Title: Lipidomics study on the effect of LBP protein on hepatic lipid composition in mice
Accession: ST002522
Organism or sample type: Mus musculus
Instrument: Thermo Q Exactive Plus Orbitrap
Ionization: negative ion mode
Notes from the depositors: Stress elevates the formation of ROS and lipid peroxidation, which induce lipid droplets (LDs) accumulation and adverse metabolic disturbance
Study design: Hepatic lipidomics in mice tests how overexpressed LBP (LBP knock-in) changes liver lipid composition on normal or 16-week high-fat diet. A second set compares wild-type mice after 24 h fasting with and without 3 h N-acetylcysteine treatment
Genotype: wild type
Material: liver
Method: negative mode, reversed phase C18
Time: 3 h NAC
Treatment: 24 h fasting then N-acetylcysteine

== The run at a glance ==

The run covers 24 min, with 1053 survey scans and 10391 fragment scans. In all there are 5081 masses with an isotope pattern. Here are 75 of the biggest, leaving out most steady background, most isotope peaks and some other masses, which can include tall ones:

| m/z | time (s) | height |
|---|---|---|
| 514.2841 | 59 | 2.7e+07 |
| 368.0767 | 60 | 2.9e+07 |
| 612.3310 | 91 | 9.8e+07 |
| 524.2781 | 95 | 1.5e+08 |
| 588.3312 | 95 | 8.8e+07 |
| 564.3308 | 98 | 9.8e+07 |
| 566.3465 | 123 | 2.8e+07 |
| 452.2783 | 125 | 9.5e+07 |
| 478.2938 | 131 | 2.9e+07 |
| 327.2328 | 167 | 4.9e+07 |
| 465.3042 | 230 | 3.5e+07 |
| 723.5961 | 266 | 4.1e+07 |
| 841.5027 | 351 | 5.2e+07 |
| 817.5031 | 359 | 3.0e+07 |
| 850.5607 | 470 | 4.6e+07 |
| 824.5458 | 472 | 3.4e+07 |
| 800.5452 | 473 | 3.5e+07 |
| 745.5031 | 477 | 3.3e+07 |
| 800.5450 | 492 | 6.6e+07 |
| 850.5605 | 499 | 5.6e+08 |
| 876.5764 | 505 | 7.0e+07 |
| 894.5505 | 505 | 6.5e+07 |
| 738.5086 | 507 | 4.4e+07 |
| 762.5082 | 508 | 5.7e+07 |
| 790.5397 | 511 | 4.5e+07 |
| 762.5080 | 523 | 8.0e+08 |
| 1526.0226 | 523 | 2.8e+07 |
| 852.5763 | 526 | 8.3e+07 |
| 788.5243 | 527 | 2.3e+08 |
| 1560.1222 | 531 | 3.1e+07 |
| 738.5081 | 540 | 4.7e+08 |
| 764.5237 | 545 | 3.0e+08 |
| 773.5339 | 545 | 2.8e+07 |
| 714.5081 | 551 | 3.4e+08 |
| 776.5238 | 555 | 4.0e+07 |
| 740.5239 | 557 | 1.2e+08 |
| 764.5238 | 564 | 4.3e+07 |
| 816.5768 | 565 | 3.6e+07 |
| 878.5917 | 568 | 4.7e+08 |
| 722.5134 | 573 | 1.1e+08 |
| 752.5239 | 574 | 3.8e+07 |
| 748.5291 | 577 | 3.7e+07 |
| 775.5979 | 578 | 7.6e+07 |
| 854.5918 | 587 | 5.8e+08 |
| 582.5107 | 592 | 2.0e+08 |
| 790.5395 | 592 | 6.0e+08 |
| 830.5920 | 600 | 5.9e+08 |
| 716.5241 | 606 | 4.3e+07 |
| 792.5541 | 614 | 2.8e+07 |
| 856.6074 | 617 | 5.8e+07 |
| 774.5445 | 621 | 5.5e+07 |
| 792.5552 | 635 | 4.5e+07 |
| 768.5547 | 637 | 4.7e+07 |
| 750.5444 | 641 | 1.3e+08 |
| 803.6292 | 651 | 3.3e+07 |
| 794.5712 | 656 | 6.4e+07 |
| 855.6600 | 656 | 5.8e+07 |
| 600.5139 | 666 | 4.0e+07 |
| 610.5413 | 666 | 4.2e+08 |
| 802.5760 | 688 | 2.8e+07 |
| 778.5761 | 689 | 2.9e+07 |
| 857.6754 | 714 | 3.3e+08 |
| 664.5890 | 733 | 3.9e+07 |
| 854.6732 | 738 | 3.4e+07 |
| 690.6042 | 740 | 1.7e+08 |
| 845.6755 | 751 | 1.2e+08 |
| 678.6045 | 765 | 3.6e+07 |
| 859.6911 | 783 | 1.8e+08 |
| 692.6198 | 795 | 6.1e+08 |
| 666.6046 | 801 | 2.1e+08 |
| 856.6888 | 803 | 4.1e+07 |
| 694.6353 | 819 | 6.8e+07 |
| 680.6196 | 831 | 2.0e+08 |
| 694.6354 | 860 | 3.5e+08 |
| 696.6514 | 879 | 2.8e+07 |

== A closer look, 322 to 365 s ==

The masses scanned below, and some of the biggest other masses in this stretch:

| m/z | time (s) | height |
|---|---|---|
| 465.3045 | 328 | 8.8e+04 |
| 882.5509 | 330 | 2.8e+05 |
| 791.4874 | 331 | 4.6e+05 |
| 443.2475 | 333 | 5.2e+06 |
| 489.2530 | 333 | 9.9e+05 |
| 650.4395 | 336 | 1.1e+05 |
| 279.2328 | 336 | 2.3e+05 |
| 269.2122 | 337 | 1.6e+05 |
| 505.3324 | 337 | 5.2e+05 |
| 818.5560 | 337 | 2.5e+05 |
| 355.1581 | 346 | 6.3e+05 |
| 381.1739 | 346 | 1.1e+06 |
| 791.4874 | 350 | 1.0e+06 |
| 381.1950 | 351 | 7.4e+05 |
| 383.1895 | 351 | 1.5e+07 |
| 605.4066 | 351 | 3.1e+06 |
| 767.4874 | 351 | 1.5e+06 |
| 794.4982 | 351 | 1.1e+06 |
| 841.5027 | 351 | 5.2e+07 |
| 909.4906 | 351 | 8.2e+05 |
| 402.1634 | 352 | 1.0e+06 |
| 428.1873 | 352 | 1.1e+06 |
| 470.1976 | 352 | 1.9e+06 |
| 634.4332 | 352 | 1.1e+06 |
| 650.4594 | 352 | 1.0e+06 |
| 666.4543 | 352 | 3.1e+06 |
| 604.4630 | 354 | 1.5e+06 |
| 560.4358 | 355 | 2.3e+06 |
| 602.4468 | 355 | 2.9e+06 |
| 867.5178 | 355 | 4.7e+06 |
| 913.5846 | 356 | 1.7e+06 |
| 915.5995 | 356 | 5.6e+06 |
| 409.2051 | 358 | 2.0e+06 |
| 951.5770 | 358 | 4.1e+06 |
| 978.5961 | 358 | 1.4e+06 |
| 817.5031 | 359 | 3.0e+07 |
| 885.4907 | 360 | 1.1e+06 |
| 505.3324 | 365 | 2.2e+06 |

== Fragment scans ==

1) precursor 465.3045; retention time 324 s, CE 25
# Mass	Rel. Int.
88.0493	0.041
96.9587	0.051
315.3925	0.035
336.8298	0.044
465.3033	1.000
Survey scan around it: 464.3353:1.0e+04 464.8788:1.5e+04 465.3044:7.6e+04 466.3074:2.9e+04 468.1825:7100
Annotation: Composition C27H45O4S-; not identified further.

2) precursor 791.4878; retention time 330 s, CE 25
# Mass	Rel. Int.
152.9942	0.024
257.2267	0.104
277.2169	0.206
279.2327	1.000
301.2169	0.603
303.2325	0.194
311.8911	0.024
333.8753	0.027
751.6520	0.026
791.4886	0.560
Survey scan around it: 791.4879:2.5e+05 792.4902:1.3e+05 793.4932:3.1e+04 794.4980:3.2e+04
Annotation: Likely formula C44H73O10P ([M-H]-, ion C44H72O10P-).
Fragment ions: 791.4886 C44H72O10P- (precursor); 303.2325 C20H31O2-; 301.2169 C20H29O2-; 279.2327 C18H31O2-; 277.2169 C18H29O2-; 257.2267 C19H29-

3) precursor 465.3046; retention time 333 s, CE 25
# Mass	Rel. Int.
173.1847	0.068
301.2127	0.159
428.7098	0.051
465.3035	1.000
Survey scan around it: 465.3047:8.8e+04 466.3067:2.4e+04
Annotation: Tentative composition C27H45O4S-.

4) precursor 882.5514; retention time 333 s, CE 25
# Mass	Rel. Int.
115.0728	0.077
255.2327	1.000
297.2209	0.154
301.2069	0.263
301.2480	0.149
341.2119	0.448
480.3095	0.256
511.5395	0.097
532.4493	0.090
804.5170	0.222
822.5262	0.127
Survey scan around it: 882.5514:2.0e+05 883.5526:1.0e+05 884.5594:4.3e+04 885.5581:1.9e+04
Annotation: Likely the lipid PC 38:6;O2 (C46H80NO10P, [M+HCOO]-).
Fragment ions: 822.5262 C45H77NO10P- (loss of C2H4O2); 804.5170 C45H75NO9P- (loss of C2H6O3); 532.4493 C30H63NO4P-; 480.3095 C23H47NO7P-; 341.2119 C22H29O3-; 255.2327 C16H31O2-

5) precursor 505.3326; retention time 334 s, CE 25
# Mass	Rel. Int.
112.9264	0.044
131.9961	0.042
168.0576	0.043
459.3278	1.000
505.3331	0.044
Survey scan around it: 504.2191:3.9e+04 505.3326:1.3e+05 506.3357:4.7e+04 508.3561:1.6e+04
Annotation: Composition C33H45O4-; not identified further.
Fragment ions: 505.3331 C33H45O4- (precursor); 459.3278 C32H43O2- (loss of CH2O2)

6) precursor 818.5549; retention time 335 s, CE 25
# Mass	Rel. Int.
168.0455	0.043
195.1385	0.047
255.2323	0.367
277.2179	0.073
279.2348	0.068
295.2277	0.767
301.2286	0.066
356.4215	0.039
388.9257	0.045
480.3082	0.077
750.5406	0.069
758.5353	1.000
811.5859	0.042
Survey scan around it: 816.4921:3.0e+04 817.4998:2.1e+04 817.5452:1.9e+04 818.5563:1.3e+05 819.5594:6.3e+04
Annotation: A weak lead: PC 34:2;O, C42H80NO9P, [M+HCOO]-.
Fragment ions: 758.5353 C41H77NO9P- (loss of C2H4O2); 480.3082 C23H47NO7P-; 295.2277 C18H31O3-; 277.2179 C18H29O2-; 255.2323 C16H31O2-; 195.1385 C12H19O2-; 168.0455 C11H6NO-

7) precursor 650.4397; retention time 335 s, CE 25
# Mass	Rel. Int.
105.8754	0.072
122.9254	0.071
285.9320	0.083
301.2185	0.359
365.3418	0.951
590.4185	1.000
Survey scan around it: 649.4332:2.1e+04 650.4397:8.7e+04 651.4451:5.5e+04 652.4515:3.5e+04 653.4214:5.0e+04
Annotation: LPC 24:1, C32H64NO7P, [M+HCOO]-; lysophosphatidylcholine by its class-specific fragments.
Fragment ions: 590.4185 C31H61NO7P- (loss of C2H4O2); 365.3418 C24H45O2-

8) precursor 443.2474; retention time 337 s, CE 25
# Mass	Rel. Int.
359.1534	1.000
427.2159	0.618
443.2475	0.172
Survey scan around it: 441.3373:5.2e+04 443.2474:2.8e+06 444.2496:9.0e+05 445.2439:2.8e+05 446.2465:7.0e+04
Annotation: Tentative composition C23H39O6S-. This ion alone may not settle the call.
Fragment ions: 443.2475 C23H39O6S- (precursor); 427.2159 C22H35O6S- (loss of CH4); 359.1534 C17H27O6S- (loss of C6H12)

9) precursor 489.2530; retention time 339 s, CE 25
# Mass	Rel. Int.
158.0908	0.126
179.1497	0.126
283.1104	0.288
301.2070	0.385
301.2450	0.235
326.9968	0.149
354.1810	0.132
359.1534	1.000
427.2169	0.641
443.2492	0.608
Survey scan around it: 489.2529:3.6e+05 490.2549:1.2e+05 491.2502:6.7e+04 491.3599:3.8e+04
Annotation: Tentative composition C24H41O8S-. This scan alone may not settle the call.

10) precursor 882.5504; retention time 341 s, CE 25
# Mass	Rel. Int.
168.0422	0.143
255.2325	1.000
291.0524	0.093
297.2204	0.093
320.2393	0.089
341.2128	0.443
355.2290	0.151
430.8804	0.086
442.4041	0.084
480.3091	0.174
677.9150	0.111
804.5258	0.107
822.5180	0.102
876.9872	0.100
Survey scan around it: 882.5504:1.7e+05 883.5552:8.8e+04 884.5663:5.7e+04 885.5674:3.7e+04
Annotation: Likely the lipid PC 38:6;O2 (C46H80NO10P, [M+HCOO]-).
Fragment ions: 480.3091 C23H47NO7P-; 442.4041 C30H52NO-; 341.2128 C22H29O3-; 297.2204 C14H34O4P-; 255.2325 C16H31O2-; 168.0422 C4H11NO4P-

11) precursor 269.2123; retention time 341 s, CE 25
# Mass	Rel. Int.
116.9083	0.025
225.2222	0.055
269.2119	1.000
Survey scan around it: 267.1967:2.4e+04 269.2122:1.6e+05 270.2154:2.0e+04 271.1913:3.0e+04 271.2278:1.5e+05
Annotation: Tentative composition C16H29O3-. This scan alone may not settle the call.
Fragment ions: 269.2119 C16H29O3- (precursor); 225.2222 C15H29O- (loss of CO2)

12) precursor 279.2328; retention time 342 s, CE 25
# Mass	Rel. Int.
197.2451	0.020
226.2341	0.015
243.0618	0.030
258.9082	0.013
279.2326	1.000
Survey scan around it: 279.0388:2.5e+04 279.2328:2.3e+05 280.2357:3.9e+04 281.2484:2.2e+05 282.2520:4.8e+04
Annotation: Tentative composition C18H31O2-. Possibly formed in the source.

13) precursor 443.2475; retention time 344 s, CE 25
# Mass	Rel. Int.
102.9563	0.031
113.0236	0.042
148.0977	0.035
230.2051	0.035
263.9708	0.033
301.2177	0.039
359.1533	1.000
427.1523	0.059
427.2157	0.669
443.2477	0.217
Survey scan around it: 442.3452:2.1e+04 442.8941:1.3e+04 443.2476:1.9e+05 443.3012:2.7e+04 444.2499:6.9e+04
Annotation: Tentative composition C23H39O6S-. This ion alone may not settle the call.
Fragment ions: 443.2477 C23H39O6S- (precursor); 427.2157 C22H35O6S- (loss of CH4); 359.1533 C17H27O6S- (loss of C6H12); 113.0236 C5H5O3-

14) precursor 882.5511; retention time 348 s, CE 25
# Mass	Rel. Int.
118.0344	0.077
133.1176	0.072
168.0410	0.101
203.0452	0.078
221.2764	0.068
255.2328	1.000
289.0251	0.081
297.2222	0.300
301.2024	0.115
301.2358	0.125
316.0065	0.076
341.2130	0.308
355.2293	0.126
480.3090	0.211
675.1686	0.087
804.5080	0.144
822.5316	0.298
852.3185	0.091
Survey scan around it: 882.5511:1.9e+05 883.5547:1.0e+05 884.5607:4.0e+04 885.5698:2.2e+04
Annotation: Likely the lipid PC 38:6;O2 (C46H80NO10P, [M+HCOO]-).
Fragment ions: 480.3090 C23H47NO7P-; 355.2293 C26H29N-•; 341.2130 C18H32NO3P-•; 316.0065 C7H11NO11P-; 301.2024 C16H29O5-; 297.2222 C21H29O-; 255.2328 C16H31O2-

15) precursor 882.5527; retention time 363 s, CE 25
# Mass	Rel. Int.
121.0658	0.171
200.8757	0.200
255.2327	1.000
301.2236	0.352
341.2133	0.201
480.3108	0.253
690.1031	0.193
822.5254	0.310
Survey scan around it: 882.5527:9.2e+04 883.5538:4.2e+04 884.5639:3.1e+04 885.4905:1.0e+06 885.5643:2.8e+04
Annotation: Likely formula C46H80NO10P ([M+HCOO]-, ion C47H81NO12P-). Likely class: Glycerophospholipids. This scan alone may not settle the call.
Fragment ions: 480.3108 C30H42NO4-; 255.2327 C16H31O2-; 121.0658 C8H9O-

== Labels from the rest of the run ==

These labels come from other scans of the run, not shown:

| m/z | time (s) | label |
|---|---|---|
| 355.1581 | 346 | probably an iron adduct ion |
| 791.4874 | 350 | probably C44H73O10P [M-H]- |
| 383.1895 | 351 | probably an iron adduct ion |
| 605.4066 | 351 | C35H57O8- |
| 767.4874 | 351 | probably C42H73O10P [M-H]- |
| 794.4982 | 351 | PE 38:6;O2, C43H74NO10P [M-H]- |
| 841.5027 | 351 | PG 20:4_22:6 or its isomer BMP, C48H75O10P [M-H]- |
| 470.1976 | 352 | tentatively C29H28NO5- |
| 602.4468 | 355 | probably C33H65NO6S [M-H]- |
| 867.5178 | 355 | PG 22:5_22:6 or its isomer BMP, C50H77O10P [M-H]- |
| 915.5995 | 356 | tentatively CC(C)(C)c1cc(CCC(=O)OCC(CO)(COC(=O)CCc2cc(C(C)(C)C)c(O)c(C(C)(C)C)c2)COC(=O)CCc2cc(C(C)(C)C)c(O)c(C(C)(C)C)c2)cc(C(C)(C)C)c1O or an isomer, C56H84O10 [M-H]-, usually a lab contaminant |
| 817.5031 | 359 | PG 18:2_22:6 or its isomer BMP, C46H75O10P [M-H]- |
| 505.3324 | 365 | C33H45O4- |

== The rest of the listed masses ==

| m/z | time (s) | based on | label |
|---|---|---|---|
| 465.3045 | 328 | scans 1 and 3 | probably C27H45O4S- |
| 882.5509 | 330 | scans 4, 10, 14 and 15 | likely PC 38:6;O2, C46H80NO10P [M+HCOO]- |
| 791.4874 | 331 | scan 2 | probably C44H73O10P [M-H]- |
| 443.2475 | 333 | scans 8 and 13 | tentatively C23H39O6S- |
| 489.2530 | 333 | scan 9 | tentatively C24H41O8S- |
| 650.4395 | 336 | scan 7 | LPC 24:1, C32H64NO7P [M+HCOO]- |
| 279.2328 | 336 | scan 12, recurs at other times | tentatively C18H31O2- (perhaps background, or a peak's tail) |
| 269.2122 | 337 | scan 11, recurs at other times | tentatively C16H29O3- (perhaps background, or a peak's tail) |
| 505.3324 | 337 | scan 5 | C33H45O4- |
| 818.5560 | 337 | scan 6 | tentatively PC 34:2;O, C42H80NO9P [M+HCOO]- |
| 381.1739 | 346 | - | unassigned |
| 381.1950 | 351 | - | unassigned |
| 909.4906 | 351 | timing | probably [M-H+HCOONa]- of the molecule that gives 841.5027 (PG 20:4_22:6 or its isomer BMP) |
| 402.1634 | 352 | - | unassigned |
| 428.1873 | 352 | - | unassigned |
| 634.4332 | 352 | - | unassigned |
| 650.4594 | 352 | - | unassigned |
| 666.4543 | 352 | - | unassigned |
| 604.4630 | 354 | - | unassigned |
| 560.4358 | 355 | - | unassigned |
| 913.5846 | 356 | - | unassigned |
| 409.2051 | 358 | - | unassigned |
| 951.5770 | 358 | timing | probably [M+Cl]- of the molecule that gives 915.5995 (C56H84O10), usually a lab contaminant |
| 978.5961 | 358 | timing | probably [M+NO3]- of the molecule that gives 915.5995 (C56H84O10), usually a lab contaminant |
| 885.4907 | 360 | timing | probably [M-H+HCOONa]- of the molecule that gives 817.5031 (PG 18:2_22:6 or its isomer BMP) |

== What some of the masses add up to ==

- At 351 s, 2 masses probably come from one molecule, PG 20:4_22:6 or its isomer BMP (C48H75O10P): 841.5027 [M-H]- and 909.4906 [M-H+HCOONa]-.
- At 356 s, 3 masses probably come from one molecule, tentatively CC(C)(C)c1cc(CCC(=O)OCC(CO)(COC(=O)CCc2cc(C(C)(C)C)c(O)c(C(C)(C)C)c2)COC(=O)CCc2cc(C(C)(C)C)c(O)c(C(C)(C)C)c2)cc(C(C)(C)C)c1O or an isomer (C56H84O10), usually a lab contaminant: 915.5995 [M-H]-, 951.5770 [M+Cl]- and 978.5961 [M+NO3]-.
- At 359 s, 2 masses probably come from one molecule, PG 18:2_22:6 or its isomer BMP (C46H75O10P): 817.5031 [M-H]- and 885.4907 [M-H+HCOONa]-.